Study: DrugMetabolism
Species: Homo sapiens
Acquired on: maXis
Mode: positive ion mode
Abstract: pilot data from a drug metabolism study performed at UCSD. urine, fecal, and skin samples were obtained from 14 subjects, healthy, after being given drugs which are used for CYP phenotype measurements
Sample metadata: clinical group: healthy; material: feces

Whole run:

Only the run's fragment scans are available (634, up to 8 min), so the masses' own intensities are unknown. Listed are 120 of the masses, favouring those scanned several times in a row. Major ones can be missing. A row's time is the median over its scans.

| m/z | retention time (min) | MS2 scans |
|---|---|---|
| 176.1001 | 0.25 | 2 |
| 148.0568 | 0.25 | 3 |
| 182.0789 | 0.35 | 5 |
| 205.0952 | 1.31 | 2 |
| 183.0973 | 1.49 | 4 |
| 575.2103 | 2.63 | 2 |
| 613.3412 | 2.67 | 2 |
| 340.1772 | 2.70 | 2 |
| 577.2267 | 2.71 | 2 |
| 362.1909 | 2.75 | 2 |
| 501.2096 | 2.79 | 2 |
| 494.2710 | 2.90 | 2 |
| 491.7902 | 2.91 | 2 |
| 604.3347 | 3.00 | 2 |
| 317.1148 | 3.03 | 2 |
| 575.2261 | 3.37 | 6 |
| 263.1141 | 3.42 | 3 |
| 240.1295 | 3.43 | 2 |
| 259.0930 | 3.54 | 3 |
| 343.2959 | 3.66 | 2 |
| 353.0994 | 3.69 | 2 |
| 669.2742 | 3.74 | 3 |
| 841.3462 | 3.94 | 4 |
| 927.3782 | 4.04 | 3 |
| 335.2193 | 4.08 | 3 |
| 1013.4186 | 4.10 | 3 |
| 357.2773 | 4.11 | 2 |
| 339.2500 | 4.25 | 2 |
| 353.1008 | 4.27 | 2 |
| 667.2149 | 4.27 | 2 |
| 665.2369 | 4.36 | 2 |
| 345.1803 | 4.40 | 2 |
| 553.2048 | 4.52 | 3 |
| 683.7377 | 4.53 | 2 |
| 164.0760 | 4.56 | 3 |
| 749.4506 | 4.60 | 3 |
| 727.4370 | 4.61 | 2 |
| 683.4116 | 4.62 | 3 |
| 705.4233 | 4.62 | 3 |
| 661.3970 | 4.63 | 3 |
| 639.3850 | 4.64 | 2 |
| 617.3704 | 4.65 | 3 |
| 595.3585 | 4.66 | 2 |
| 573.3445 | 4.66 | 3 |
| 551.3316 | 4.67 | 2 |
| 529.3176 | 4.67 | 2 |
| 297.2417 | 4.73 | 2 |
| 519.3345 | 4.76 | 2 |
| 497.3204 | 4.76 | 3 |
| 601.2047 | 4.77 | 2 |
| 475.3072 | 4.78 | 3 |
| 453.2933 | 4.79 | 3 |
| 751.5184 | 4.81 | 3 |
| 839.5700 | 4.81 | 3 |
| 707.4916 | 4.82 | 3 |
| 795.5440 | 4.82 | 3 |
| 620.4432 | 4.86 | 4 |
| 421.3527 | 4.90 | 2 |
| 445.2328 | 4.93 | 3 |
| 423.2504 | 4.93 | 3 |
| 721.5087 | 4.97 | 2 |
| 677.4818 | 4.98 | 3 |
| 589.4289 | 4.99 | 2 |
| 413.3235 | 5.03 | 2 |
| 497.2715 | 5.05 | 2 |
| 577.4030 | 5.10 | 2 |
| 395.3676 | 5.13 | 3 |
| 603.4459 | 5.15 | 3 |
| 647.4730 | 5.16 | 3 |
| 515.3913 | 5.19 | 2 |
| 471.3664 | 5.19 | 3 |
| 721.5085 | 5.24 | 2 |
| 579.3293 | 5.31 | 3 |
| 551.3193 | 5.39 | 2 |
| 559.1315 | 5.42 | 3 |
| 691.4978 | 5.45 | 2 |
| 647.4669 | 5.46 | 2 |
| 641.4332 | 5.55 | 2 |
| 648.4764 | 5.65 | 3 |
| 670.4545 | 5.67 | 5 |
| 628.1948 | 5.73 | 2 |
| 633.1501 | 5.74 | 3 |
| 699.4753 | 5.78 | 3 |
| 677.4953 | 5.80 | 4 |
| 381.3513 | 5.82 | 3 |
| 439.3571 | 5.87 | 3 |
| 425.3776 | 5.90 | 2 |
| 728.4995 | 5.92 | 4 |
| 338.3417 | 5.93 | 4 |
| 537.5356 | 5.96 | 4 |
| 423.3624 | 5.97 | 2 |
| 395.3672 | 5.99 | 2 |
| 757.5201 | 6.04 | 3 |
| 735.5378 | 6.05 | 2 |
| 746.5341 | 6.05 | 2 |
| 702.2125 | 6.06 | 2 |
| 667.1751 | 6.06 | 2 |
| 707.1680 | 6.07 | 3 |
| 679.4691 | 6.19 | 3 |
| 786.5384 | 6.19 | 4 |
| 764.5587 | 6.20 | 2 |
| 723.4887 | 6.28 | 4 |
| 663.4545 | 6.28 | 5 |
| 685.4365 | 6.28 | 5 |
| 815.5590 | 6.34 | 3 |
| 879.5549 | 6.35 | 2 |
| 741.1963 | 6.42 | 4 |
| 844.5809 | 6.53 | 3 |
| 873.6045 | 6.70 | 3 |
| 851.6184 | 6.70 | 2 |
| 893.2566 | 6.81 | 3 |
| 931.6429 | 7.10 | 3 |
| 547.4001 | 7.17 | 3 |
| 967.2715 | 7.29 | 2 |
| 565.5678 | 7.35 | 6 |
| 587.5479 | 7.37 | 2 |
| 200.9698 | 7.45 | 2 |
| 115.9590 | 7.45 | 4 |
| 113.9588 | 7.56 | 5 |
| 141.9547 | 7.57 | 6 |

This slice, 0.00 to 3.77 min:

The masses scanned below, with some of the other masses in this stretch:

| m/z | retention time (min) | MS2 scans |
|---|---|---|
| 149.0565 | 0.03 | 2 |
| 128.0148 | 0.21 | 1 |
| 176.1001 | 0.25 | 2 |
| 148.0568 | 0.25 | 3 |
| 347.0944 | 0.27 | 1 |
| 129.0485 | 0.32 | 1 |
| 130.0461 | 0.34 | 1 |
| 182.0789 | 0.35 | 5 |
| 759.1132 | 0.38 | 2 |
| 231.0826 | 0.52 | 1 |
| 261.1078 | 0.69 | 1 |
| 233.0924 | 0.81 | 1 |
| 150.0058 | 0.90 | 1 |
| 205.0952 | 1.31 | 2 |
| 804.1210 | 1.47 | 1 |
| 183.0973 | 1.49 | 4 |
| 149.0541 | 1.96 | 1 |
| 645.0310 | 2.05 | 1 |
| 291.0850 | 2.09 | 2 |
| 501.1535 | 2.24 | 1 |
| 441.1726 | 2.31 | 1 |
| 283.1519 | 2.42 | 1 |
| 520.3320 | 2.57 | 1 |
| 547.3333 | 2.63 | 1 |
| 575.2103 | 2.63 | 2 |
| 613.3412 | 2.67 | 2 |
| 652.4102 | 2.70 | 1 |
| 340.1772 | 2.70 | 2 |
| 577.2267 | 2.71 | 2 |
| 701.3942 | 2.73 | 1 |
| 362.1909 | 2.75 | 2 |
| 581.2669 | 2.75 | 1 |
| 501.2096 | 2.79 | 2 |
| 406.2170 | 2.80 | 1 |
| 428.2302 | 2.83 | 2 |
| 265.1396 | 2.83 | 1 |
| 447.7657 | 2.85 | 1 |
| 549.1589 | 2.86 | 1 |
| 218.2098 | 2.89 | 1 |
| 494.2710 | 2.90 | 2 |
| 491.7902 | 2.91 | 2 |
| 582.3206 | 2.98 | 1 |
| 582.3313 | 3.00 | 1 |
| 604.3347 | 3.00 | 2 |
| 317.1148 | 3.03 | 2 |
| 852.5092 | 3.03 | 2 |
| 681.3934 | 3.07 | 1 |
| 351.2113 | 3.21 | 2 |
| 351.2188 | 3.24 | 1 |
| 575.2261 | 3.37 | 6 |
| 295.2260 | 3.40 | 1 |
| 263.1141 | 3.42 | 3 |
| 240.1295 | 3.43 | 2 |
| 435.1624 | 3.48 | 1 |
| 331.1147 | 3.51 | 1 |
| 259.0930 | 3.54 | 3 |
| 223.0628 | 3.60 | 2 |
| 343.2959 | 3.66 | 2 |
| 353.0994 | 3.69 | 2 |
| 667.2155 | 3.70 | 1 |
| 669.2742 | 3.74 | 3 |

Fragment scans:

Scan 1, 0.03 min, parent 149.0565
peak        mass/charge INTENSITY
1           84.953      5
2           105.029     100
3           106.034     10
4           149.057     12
The ion is C7H10NaO2+. A better scan would help confirm this. Much of the strong signal is not assigned to this ion.

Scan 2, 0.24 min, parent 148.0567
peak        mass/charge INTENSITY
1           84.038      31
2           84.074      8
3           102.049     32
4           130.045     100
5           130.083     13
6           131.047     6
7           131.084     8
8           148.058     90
Ion formula probably C3H11NNaO4+. Another ion of the same compound would help confirm this.
Peak formulas, by exact mass: 148.058: precursor; 130.045: C3H9NNaO3+

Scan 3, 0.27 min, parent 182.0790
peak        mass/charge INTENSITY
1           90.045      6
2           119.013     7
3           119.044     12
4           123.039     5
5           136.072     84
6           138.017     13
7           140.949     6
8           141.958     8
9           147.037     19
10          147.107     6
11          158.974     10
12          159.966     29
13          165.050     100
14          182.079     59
Ion formula probably C9H12NO3+. A better scan would help confirm this.

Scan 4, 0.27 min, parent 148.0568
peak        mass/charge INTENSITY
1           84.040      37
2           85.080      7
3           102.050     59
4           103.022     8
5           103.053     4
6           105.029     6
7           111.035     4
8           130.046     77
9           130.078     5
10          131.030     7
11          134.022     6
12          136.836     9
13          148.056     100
Ion formula probably C3H11NNaO4+. Another ion of the same compound would help confirm this.
Peak formulas, by exact mass: 148.056: precursor; 131.030: C3H8NaO4+; 130.046: C3H9NNaO3+; 84.040: C2H7NNaO+

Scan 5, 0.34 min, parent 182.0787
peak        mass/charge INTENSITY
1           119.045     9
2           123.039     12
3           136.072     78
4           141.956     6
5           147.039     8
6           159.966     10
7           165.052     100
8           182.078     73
Ion formula probably C7H13NNaO3+. A better scan would help confirm this.
Peak formulas, by exact mass: 182.078: precursor; 165.052: C7H10NaO3+; 136.072: C6H11NNaO+; 119.045: C6H8NaO+

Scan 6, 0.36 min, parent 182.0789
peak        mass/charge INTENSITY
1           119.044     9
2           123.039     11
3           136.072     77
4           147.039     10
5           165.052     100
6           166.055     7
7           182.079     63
Ion formula probably C9H12NO3+. A better scan would help confirm this.
Peak formulas, by exact mass: 182.079: precursor; 165.052: C9H9O3+

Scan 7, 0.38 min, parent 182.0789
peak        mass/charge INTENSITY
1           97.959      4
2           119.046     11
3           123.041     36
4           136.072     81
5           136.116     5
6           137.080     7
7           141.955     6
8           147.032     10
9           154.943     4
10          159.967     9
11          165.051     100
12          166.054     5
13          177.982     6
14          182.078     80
Ion formula probably C9H12NO3+. A better scan would help confirm this.

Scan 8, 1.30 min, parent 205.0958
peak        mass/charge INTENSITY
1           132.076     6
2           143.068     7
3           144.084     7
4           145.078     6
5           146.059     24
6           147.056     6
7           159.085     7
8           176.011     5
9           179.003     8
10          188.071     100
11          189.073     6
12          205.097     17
Likely Tryptophan, NC(Cc1c[nH]c2ccccc12)C(=O)O (C11H12N2O2, [M+H]+). Likely class: Indoles and derivatives. A better scan would help confirm this.
Structure candidates for C11H12N2O2 [M+H]+, most likely first: Tryptophan, NC(Cc1c[nH]c2ccccc12)C(=O)O, p=87%; something else, p=13%
Peak formulas, by exact mass: 205.097: precursor; 188.071: C11H10NO2+; 147.056: C8H7N2O+; 146.059: C9H8NO+

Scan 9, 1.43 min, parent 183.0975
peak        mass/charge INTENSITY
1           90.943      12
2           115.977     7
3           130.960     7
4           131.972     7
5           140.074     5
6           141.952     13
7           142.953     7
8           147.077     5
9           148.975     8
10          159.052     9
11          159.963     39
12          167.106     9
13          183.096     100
Likely inorganic or metal-containing ion. A better scan would help confirm this.

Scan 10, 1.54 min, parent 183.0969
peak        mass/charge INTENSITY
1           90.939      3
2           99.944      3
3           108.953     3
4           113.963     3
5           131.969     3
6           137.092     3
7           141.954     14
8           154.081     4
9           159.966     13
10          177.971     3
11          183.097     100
Likely inorganic or metal-containing ion. A better scan would help confirm this.

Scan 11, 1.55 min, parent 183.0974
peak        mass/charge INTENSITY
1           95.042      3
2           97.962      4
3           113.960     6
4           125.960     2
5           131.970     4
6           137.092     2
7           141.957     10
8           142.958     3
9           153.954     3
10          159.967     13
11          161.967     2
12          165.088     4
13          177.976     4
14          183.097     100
Likely inorganic or metal-containing ion.

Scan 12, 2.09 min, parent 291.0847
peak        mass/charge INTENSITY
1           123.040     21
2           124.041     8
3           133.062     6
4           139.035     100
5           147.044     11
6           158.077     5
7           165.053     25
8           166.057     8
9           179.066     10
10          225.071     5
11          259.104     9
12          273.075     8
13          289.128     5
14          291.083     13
The ion is C15H15O6+. A better scan would help confirm this. Much of the strong signal is not assigned to this ion.

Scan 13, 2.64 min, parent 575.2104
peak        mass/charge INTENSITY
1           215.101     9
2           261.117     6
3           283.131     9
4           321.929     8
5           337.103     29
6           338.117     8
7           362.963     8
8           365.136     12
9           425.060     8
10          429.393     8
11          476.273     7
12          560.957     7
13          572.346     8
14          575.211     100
Ion formula probably C27H36NaO12+. A better scan would help confirm this.

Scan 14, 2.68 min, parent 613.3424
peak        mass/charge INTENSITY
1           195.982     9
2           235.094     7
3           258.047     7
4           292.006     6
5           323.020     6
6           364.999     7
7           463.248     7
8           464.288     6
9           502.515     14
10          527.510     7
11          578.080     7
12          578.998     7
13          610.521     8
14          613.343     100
Ion formula probably C26H54NaO14+. Another ion of the same compound would help confirm this.

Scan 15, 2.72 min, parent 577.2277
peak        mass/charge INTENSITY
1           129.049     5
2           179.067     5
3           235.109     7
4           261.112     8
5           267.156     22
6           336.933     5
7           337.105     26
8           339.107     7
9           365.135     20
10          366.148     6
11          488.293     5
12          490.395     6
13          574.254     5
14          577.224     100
Ion C27H38NaO12+, likely [M+Na]+ of C27H38O12; structure open. Another ion of the same compound would help confirm this.
Peak formulas, by exact mass: 577.224: precursor; 365.135: C20H22NaO5+; 337.105: C18H18NaO5+; 261.112: C15H17O4+; 179.067: C8H12NaO3+

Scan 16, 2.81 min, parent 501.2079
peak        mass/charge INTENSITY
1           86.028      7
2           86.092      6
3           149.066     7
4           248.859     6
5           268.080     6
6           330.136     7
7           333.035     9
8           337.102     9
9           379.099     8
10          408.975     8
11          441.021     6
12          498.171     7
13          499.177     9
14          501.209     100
The ion is C25H34NaO9+. Another ion of the same compound would help confirm this.

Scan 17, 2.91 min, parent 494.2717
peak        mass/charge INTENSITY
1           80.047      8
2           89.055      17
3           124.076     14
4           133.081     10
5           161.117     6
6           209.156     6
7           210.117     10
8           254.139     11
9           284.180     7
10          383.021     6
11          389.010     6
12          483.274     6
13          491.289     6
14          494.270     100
Ion formula probably C26H40NO8+. Another ion of the same compound would help confirm this.

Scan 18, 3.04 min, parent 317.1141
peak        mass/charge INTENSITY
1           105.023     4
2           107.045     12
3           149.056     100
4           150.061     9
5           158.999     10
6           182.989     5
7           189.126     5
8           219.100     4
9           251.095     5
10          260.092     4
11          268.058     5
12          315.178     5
Ion C19H18NaO3+, likely [M+Na]+ of C19H18O3; structure open. Another ion of the same compound would help confirm this.
Peak formulas, by exact mass: 149.056: C7H10NaO2+; 107.045: C5H8NaO+

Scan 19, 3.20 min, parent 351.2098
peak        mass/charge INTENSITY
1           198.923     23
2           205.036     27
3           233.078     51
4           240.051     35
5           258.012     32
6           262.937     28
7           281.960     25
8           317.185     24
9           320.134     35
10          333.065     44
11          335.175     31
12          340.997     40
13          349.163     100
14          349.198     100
Ion formula probably C18H32NaO5+. A better scan would help confirm this.

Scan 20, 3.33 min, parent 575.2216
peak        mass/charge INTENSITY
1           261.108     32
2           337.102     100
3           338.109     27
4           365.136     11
Ion formula probably C31H36NaO9+.
Peak formulas, by exact mass: 261.108: C13H18NaO4+

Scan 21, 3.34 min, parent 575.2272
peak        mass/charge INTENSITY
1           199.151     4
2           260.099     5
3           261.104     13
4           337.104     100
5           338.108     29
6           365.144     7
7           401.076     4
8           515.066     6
Ion C31H36NaO9+, likely [M+Na]+ of C31H36O9; structure open. A better scan would help confirm this.

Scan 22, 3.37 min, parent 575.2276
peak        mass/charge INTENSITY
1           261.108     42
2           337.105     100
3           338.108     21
Ion formula probably C31H36NaO9+.

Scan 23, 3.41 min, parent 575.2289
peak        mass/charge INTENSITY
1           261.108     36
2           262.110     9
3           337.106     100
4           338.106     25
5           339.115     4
Ion formula probably C31H36NaO9+.

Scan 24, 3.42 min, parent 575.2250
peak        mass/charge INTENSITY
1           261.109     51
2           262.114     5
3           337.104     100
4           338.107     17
Ion formula probably C31H36NaO9+.

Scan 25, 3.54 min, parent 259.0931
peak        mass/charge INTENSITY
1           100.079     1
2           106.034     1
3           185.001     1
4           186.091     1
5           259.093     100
Ion formula probably C13H16NaO4+. A better scan would help confirm this.

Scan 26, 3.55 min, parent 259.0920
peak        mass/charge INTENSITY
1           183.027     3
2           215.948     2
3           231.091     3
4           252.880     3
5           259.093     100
Ion formula probably C13H16NaO4+. A better scan would help confirm this.

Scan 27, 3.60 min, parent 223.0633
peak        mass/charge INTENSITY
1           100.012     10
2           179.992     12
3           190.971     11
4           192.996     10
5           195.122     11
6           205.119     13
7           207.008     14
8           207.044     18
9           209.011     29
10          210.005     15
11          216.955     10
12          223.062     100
Likely siloxane background ion. A better scan would help confirm this.

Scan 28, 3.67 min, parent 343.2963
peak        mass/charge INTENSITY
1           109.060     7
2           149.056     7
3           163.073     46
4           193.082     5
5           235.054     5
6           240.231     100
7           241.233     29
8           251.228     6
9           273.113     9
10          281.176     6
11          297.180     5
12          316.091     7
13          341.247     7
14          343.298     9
Ion formula probably C19H39N2O3+. A better scan would help confirm this.
Peak formulas, by exact mass: 240.231: C15H30NO+; 109.060: C2H9N2O3+

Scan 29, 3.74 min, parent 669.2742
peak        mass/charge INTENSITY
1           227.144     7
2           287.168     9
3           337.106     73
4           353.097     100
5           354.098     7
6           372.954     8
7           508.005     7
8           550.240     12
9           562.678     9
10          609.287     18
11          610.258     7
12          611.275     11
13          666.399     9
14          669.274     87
No confident formula. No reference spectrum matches.

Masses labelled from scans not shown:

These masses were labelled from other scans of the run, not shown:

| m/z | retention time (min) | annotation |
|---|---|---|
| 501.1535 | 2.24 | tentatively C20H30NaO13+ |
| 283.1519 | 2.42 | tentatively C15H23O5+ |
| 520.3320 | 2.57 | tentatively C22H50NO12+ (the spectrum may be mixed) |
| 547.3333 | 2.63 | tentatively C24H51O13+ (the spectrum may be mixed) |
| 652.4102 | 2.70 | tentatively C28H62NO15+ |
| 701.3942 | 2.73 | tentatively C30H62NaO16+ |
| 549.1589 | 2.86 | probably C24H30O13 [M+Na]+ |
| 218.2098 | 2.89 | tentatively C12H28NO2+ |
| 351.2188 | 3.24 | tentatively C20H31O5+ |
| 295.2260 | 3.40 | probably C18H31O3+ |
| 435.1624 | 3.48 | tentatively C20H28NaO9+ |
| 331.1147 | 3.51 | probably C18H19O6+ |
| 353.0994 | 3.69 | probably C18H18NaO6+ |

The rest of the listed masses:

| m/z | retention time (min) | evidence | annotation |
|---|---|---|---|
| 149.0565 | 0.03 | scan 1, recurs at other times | probably C7H10NaO2+ (the spectrum may be mixed) (perhaps background, or a peak's tail) |
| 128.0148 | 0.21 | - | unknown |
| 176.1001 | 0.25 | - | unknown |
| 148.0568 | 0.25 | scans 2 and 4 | tentatively C3H11NNaO4+ |
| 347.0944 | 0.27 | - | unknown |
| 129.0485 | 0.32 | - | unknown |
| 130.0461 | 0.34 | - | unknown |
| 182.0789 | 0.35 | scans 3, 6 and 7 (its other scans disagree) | tentatively C9H12NO3+ |
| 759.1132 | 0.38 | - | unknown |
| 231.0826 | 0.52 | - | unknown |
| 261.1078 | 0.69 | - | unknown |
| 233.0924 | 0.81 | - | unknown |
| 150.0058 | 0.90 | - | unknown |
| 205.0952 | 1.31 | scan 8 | likely Tryptophan, C11H12N2O2 [M+H]+ |
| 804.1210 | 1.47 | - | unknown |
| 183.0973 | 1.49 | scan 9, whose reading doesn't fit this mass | unknown |
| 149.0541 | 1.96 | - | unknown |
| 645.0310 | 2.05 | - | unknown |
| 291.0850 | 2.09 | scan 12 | probably C15H15O6+ (the spectrum may be mixed) |
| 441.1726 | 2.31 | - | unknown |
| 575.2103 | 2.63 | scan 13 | tentatively C27H36NaO12+ |
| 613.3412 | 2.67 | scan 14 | tentatively C26H54NaO14+ |
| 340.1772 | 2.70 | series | likely an ethoxylated polymer, in a series 44.026 Da apart in neutral mass |
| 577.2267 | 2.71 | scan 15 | probably C27H38O12 [M+Na]+ |
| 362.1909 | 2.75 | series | likely an ethoxylated polymer, in a series 44.026 Da apart in neutral mass |
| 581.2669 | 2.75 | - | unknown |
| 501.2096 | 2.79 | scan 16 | probably C25H34NaO9+ |
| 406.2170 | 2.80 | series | likely an ethoxylated polymer, in a series 44.026 Da apart in neutral mass |
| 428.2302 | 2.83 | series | likely an ethoxylated polymer, in a series 44.026 Da apart in neutral mass |
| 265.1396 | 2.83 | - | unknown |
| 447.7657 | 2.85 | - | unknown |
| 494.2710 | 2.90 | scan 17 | tentatively C26H40NO8+ |
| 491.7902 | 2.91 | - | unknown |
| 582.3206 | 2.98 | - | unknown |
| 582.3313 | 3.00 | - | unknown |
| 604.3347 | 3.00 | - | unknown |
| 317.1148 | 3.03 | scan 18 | probably C19H18O3 [M+Na]+ |
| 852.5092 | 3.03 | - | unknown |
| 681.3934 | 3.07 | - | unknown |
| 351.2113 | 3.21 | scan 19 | tentatively C18H32NaO5+ |
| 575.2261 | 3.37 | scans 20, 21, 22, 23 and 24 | probably C31H36O9 [M+Na]+ |
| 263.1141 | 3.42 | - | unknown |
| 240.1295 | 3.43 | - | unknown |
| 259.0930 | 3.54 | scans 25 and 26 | tentatively C13H16NaO4+ |
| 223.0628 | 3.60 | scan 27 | probably a siloxane background ion |
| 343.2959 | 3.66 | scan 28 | tentatively C19H39N2O3+ |
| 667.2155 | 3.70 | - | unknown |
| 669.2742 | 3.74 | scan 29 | unknown |